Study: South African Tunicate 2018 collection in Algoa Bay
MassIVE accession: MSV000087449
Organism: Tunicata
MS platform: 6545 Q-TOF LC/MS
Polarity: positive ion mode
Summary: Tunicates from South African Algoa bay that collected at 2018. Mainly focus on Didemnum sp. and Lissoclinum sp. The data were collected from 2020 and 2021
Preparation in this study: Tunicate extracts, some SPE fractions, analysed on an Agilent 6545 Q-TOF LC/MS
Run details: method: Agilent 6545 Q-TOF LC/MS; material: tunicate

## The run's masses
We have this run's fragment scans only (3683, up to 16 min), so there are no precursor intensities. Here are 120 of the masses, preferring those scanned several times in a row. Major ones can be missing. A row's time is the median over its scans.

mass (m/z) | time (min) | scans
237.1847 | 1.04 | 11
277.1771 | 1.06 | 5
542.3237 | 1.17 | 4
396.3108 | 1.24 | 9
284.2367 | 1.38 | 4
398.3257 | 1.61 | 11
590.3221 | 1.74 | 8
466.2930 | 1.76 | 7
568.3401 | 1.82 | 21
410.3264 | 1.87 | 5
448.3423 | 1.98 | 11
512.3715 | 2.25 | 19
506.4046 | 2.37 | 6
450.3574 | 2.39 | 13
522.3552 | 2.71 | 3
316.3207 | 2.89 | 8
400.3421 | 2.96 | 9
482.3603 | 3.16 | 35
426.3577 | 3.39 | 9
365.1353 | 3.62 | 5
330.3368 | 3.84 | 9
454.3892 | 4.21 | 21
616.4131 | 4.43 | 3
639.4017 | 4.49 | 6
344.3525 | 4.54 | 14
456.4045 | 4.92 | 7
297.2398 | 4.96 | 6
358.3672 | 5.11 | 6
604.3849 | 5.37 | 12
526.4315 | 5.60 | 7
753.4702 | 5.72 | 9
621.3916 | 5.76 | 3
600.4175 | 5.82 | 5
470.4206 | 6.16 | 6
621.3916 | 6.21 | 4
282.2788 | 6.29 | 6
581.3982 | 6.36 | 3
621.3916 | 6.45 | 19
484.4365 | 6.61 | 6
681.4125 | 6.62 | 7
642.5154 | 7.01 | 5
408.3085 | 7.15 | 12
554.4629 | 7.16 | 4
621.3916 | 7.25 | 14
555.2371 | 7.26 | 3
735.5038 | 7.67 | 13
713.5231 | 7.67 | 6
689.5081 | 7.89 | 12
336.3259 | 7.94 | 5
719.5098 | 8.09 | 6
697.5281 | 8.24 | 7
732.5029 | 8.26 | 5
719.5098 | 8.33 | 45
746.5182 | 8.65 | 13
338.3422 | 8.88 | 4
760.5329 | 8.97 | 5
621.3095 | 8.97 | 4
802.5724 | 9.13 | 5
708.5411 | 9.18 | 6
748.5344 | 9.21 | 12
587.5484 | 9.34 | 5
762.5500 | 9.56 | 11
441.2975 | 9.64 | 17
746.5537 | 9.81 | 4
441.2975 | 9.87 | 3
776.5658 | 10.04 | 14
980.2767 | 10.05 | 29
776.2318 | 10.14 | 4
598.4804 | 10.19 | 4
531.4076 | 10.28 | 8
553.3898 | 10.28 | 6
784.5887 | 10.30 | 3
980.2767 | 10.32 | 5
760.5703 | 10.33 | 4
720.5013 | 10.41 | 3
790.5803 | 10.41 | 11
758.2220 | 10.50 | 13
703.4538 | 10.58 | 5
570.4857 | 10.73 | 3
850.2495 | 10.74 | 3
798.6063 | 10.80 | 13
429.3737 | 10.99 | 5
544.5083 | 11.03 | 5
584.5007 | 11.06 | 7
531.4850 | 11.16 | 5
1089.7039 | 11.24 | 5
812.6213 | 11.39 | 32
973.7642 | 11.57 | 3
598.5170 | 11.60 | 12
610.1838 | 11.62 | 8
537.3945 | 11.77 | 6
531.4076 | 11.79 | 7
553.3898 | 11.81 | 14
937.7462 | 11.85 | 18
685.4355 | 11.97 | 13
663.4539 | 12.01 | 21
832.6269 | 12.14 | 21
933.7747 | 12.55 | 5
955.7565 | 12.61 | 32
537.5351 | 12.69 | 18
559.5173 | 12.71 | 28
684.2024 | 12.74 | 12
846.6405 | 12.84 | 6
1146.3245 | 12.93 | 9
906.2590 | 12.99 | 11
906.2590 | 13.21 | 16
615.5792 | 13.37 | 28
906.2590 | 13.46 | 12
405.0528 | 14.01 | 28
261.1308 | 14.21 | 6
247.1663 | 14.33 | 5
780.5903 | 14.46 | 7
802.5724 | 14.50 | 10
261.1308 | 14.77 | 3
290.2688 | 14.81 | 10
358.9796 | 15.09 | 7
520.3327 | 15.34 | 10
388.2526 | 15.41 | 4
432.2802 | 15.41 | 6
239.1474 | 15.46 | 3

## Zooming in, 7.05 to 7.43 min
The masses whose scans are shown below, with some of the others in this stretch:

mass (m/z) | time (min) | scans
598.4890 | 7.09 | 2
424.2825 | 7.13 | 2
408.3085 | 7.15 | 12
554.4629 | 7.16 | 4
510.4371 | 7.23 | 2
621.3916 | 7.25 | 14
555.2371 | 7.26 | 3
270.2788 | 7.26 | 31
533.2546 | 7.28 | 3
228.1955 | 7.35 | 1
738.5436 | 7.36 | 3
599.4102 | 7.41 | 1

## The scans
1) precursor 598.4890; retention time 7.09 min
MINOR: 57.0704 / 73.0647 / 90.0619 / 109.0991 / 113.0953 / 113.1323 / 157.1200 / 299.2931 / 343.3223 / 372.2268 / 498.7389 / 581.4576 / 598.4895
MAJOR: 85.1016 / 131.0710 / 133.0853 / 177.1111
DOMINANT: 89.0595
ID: Ion C31H68NO9+, likely [M+NH4]+ of C31H64O9; structure open. Estimated probability 0.81. Class: Organooxygen compounds.
Annotated peaks:
  57.0704 C4H9+
  73.0647 C4H9O+
  85.1016 C6H13+
  113.0953 C7H13O+
  113.1323 C8H17+
  131.0710 C6H11O3+
  299.2931 C19H39O2+
  598.4895 C31H68NO9+ (precursor)
Candidates for C31H64O9 [M+NH4]+, with the chance of each:
  CCCCCCCCCCCCCCCOCCOCCOCCOCCOCCOCCOCCOCCO (0.38)
  CCCCCCCCOCCOCCOCCOCCOCCOCCOCCOCCOCCCCCCC (0.13)
  not listed (0.49)

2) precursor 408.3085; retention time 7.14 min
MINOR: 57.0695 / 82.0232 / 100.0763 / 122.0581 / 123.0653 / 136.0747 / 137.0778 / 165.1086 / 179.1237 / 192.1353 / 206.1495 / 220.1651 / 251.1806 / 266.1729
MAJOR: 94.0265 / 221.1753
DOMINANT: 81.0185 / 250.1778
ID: Fragments with one fitting formula: 100.0763 C5H10NO+, 57.0695 C4H9+. No formula scored well. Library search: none.

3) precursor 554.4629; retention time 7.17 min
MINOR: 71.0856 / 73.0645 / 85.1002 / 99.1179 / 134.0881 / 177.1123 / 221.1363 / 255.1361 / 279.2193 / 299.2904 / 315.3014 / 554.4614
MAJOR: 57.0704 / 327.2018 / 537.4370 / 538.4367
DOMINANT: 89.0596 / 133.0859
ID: Ion C29H64NO8+, likely [M+NH4]+ of C29H60O8; structure open. Estimated probability 0.91. Class: Organooxygen compounds.
Annotated peaks:
  57.0704 C4H9+
  71.0856 C5H11+
  73.0645 C4H9O+
  85.1002 C6H13+
  279.2193 C17H29NO2+•
  327.2018 C14H31O8+
  537.4370 C29H61O8+ (loss of NH3)
  554.4614 C29H64NO8+ (precursor)
Candidates for C29H60O8 [M+NH4]+, with the chance of each:
  CCCCCCCCCCCCCCCOCCOCCOCCOCCOCCOCCOCCO (0.48)
  not listed (0.52)

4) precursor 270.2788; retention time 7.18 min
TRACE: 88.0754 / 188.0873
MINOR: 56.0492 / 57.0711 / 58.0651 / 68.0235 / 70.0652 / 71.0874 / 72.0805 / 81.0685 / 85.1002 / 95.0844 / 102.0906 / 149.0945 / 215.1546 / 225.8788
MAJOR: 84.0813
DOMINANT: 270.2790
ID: Ion C17H36NO+, likely [M+H]+ of C17H35NO; structure open. Estimated probability 0.82.
Annotated peaks:
  56.0492 C3H6N+
  58.0651 C3H8N+
  70.0652 C4H8N+
  72.0805 C4H10N+
  84.0813 C5H10N+
  85.1002 C6H13+
  88.0754 C4H10NO+
  102.0906 C5H12NO+
  270.2790 C17H36NO+ (precursor)

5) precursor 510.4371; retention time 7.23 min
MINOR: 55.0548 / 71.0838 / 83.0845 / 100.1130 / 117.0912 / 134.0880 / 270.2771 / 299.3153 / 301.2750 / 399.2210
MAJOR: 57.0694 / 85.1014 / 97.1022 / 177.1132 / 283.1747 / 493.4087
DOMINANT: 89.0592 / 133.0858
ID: Ion C27H60NO7+, likely [M+NH4]+ of C27H56O7; structure open. Estimated probability 0.94. Class: Organooxygen compounds.
Annotated peaks:
  55.0548 C4H7+
  57.0694 C4H9+
  83.0845 C6H11+
  85.1014 C6H13+
  117.0912 C6H13O2+
  283.1747 C12H27O7+
  493.4087 C27H57O7+ (loss of NH3)
Candidates for C27H56O7 [M+NH4]+, with the chance of each:
  CCCCCCCCCCCCCCCOCCOCCOCCOCCOCCOCCO (0.50)
  not listed (0.50)

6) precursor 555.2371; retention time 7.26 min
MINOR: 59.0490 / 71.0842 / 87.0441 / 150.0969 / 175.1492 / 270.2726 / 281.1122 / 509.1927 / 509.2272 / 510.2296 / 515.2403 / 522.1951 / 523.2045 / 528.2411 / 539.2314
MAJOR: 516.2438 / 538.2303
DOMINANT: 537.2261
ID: Ion C33H32N4NaO3+, likely [M+Na]+ of C33H32N4O3; structure open. Estimated probability 0.71. Class: Tetrapyrroles and derivatives. Another ion of the same compound would help confirm this.
Annotated peaks:
  59.0490 C3H7O+
  87.0441 C4H7O2+
  281.1122 C14H16N3NaO2+•
  509.1927 C31H26N4NaO2+ (loss of C2H6O)
  537.2261 C33H30N4NaO2+ (loss of H2O)

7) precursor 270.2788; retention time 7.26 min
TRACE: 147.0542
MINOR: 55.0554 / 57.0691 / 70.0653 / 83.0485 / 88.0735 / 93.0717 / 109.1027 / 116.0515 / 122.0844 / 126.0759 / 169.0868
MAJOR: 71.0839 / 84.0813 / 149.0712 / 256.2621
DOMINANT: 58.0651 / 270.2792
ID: Ion C17H36NO+, likely [M+H]+ of C17H35NO; structure open. Estimated probability 0.98.
Annotated peaks:
  57.0691 C4H9+
  58.0651 C3H8N+
  70.0653 C4H8N+
  83.0485 C5H7O+
  84.0813 C5H10N+
  256.2621 C16H34NO+ (loss of CH2)
  270.2792 C17H36NO+ (precursor)
Candidates for C17H35NO [M+H]+, with the chance of each:
  4-tridecylmorpholine, CCCCCCCCCCCCCN1CCOCC1 (0.29)
  not listed (0.71)

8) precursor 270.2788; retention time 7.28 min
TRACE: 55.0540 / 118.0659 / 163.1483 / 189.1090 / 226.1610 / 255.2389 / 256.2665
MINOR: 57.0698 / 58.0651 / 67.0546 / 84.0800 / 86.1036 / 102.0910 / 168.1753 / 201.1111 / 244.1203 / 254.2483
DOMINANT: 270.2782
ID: Composition C17H36NO+; not identified further. Estimated probability 0.95.
Annotated peaks:
  55.0540 C4H7+
  57.0698 C4H9+
  58.0651 C3H8N+
  67.0546 C5H7+
  84.0800 C5H10N+
  102.0910 C5H12NO+
  168.1753 C11H22N+
  254.2483 C16H32NO+ (loss of CH4)
  270.2782 C17H36NO+ (precursor)

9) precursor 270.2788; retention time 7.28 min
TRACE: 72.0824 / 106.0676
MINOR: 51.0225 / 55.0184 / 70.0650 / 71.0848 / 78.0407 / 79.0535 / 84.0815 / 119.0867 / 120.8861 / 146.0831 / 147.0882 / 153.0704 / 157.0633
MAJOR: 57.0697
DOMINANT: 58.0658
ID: Composition C17H36NO+; not identified further. Estimated probability 1.00.
Annotated peaks:
  51.0225 C4H3+
  55.0184 C3H3O+
  57.0697 C4H9+
  58.0658 C3H8N+
  70.0650 C4H8N+
  71.0848 C5H11+
  79.0535 C6H7+
  84.0815 C5H10N+

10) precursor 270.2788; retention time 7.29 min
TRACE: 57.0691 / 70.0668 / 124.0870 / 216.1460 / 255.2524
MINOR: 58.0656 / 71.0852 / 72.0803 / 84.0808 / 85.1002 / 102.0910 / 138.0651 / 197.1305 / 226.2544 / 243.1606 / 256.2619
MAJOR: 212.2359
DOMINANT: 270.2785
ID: Ion C17H36NO+, likely [M+H]+ of C17H35NO; structure open. Estimated probability 0.76.
Annotated peaks:
  57.0691 C4H9+
  58.0656 C3H8N+
  71.0852 C5H11+
  72.0803 C4H10N+
  84.0808 C5H10N+
  85.1002 C6H13+
  102.0910 C5H12NO+
  212.2359 C14H30N+ (loss of C3H6O)
  256.2619 C16H34NO+ (loss of CH2)
  270.2785 C17H36NO+ (precursor)

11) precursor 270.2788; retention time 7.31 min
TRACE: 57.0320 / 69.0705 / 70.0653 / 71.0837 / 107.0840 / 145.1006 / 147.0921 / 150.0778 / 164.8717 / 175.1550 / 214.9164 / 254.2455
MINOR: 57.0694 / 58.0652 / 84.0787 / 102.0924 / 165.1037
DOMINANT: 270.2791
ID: Ion formula probably C17H36NO+.

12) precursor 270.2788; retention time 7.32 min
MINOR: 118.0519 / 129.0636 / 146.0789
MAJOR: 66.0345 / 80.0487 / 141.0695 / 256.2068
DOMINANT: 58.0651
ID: Ion formula probably C17H36NO+.

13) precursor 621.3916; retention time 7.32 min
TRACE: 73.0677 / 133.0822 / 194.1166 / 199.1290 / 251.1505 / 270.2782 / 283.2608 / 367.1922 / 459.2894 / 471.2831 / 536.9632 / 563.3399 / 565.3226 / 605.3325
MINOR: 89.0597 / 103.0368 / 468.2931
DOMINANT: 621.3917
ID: Fragments with one fitting formula: 89.0597 C4H9O2+. No formula scored well. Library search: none.

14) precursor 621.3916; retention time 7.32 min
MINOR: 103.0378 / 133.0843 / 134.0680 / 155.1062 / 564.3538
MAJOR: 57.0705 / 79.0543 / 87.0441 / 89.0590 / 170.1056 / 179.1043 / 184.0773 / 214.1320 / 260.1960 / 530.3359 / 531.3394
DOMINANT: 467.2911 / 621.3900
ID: Fragments with one fitting formula: 89.0590 C4H9O2+, 87.0441 C4H7O2+, 79.0543 C6H7+, 57.0705 C4H9+. No formula scored well. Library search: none.

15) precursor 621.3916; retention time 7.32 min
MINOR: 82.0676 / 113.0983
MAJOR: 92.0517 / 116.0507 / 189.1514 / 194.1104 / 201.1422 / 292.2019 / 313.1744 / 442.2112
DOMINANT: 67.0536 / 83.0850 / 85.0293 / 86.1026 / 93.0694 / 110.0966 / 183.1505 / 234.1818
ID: Fragments with one fitting formula: 110.0966 C7H12N+, 93.0694 C7H9+, 83.0850 C6H11+, 67.0536 C5H7+. No formula scored well. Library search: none.

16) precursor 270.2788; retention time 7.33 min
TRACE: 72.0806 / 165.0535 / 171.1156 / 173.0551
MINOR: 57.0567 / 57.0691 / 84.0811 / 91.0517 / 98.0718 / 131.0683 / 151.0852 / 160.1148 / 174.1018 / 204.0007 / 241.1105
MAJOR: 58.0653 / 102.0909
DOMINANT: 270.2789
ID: Ion C17H36NO+, likely [M+H]+ of C17H35NO; structure open. Estimated probability 0.78.
Annotated peaks:
  57.0691 C4H9+
  58.0653 C3H8N+
  72.0806 C4H10N+
  84.0811 C5H10N+
  102.0909 C5H12NO+
  270.2789 C17H36NO+ (precursor)

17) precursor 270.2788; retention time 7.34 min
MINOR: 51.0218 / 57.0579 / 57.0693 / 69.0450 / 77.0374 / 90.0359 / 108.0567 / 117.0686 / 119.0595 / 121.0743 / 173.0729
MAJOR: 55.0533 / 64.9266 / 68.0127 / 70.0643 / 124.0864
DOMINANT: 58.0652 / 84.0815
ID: Ion formula probably C17H36NO+. Estimated probability 0.80.
Annotated peaks:
  55.0533 C4H7+
  57.0693 C4H9+
  58.0652 C3H8N+
  70.0643 C4H8N+
  84.0815 C5H10N+

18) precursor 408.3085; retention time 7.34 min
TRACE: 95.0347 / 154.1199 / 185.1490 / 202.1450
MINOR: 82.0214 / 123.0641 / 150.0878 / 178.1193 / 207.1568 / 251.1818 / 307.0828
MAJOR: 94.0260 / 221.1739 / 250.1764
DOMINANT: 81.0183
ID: Candidate ion formulas, none certain: C24H42NO4+, score 0.38; C22H43NNaO4+, score 0.08. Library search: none.

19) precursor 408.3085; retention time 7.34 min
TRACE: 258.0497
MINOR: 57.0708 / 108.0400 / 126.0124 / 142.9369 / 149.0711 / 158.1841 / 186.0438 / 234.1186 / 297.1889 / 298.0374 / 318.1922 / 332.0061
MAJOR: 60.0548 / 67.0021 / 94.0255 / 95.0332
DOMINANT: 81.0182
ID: Candidate ion formulas, none certain: C24H42NO4+, score 0.16. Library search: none.

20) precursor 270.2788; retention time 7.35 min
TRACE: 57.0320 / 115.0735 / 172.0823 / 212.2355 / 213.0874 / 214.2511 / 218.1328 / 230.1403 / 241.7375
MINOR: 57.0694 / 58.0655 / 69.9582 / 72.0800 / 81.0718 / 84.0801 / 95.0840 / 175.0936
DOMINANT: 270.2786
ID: Ion formula probably C17H36NO+. Estimated probability 0.82.
Annotated peaks:
  57.0694 C4H9+
  58.0655 C3H8N+
  72.0800 C4H10N+
  84.0801 C5H10N+
  270.2786 C17H36NO+ (precursor)

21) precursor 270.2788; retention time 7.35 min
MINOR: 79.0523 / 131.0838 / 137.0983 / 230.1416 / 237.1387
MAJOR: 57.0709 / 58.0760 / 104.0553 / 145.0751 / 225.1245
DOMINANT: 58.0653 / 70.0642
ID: Ion formula probably C17H36NO+.

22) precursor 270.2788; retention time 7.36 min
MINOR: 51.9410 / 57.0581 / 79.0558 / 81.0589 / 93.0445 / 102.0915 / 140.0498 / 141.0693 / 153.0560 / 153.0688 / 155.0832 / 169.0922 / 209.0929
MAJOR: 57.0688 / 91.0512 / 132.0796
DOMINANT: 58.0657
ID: Ion formula probably C17H36NO+. This scan alone may not settle the call.

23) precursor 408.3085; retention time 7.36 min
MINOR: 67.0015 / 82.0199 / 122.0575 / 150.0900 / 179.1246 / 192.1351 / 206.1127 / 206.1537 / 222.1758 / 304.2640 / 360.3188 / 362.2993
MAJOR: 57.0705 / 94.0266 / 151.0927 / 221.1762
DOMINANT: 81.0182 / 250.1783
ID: Fragments with one fitting formula: 57.0705 C4H9+. No formula scored well. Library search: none.

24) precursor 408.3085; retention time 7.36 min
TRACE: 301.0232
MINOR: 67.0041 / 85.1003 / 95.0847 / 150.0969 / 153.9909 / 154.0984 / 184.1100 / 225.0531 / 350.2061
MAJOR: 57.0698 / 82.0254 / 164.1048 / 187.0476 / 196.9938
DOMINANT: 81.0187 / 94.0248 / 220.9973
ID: Fragments with one fitting formula: 95.0847 C7H11+, 85.1003 C6H13+, 57.0698 C4H9+. No formula scored well. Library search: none.

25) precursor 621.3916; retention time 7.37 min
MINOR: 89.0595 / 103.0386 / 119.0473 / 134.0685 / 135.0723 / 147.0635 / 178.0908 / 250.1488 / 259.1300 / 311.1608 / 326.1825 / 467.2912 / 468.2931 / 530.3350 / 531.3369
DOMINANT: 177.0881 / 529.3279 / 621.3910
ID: Fragments with one fitting formula: 103.0386 C4H7O3+, 89.0595 C4H9O2+. No formula scored well. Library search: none.

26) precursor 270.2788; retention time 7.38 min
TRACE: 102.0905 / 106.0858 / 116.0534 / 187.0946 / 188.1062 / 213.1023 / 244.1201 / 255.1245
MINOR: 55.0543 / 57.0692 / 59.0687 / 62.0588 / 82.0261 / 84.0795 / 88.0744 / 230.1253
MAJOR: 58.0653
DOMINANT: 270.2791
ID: Ion formula probably C17H36NO+.

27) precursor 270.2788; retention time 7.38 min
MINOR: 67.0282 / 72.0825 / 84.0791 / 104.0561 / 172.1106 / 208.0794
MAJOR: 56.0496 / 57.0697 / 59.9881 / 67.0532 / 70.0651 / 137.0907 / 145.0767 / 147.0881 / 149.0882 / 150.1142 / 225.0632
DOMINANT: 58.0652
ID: Ion C17H36NO+, likely [M+H]+ of C17H35NO; structure open. Much of the strong signal is not assigned to this ion.

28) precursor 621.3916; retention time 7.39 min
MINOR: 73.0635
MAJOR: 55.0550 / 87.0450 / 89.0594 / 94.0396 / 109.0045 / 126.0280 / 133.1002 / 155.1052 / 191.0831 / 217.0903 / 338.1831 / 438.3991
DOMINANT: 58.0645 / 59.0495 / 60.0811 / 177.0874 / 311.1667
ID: Fragments with one fitting formula: 94.0396 C4H4N3+, 89.0594 C4H9O2+, 60.0811 C3H10N+, 59.0495 C3H7O+, 58.0645 C3H8N+, 55.0550 C4H7+. No formula scored well. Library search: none.

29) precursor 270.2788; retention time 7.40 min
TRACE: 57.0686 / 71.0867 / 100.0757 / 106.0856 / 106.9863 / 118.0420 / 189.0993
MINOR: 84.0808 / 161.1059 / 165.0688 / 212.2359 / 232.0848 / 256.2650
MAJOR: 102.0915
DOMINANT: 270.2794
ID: Ion C17H36NO+, likely [M+H]+ of C17H35NO; structure open.

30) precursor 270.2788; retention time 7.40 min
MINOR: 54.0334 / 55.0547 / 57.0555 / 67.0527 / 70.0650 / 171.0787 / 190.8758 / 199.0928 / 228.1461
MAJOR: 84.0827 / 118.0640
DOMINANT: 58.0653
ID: Ion formula probably C17H36NO+. Estimated probability 0.68.
Annotated peaks:
  54.0334 C3H4N+
  55.0547 C4H7+
  58.0653 C3H8N+
  70.0650 C4H8N+

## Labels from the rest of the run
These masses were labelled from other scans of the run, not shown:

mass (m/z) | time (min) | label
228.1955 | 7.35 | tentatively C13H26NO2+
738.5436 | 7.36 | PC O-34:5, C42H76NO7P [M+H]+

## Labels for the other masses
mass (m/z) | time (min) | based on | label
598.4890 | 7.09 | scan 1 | probably C31H64O9 [M+NH4]+, in a PEG-type series, so probably a contaminant
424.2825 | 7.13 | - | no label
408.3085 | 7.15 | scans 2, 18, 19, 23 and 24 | no label
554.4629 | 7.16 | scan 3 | probably C29H60O8 [M+NH4]+, in a PEG-type series, so probably a contaminant
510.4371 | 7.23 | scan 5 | probably C27H56O7 [M+NH4]+, in a PEG-type series, so probably a contaminant
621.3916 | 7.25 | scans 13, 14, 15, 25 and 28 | no label
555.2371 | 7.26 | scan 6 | probably C33H32N4O3 [M+Na]+
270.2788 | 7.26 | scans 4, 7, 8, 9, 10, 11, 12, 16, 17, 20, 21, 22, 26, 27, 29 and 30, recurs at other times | probably C17H35NO [M+H]+ (perhaps background, or a peak's tail)
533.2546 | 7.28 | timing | probably [M+H]+ of the molecule that gives 555.2371 (C33H32N4O3)
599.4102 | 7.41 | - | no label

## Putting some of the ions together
- At 7.26 min, 2 masses probably come from one molecule, C33H32N4O3: 555.2371 [M+Na]+ and 533.2546 [M+H]+.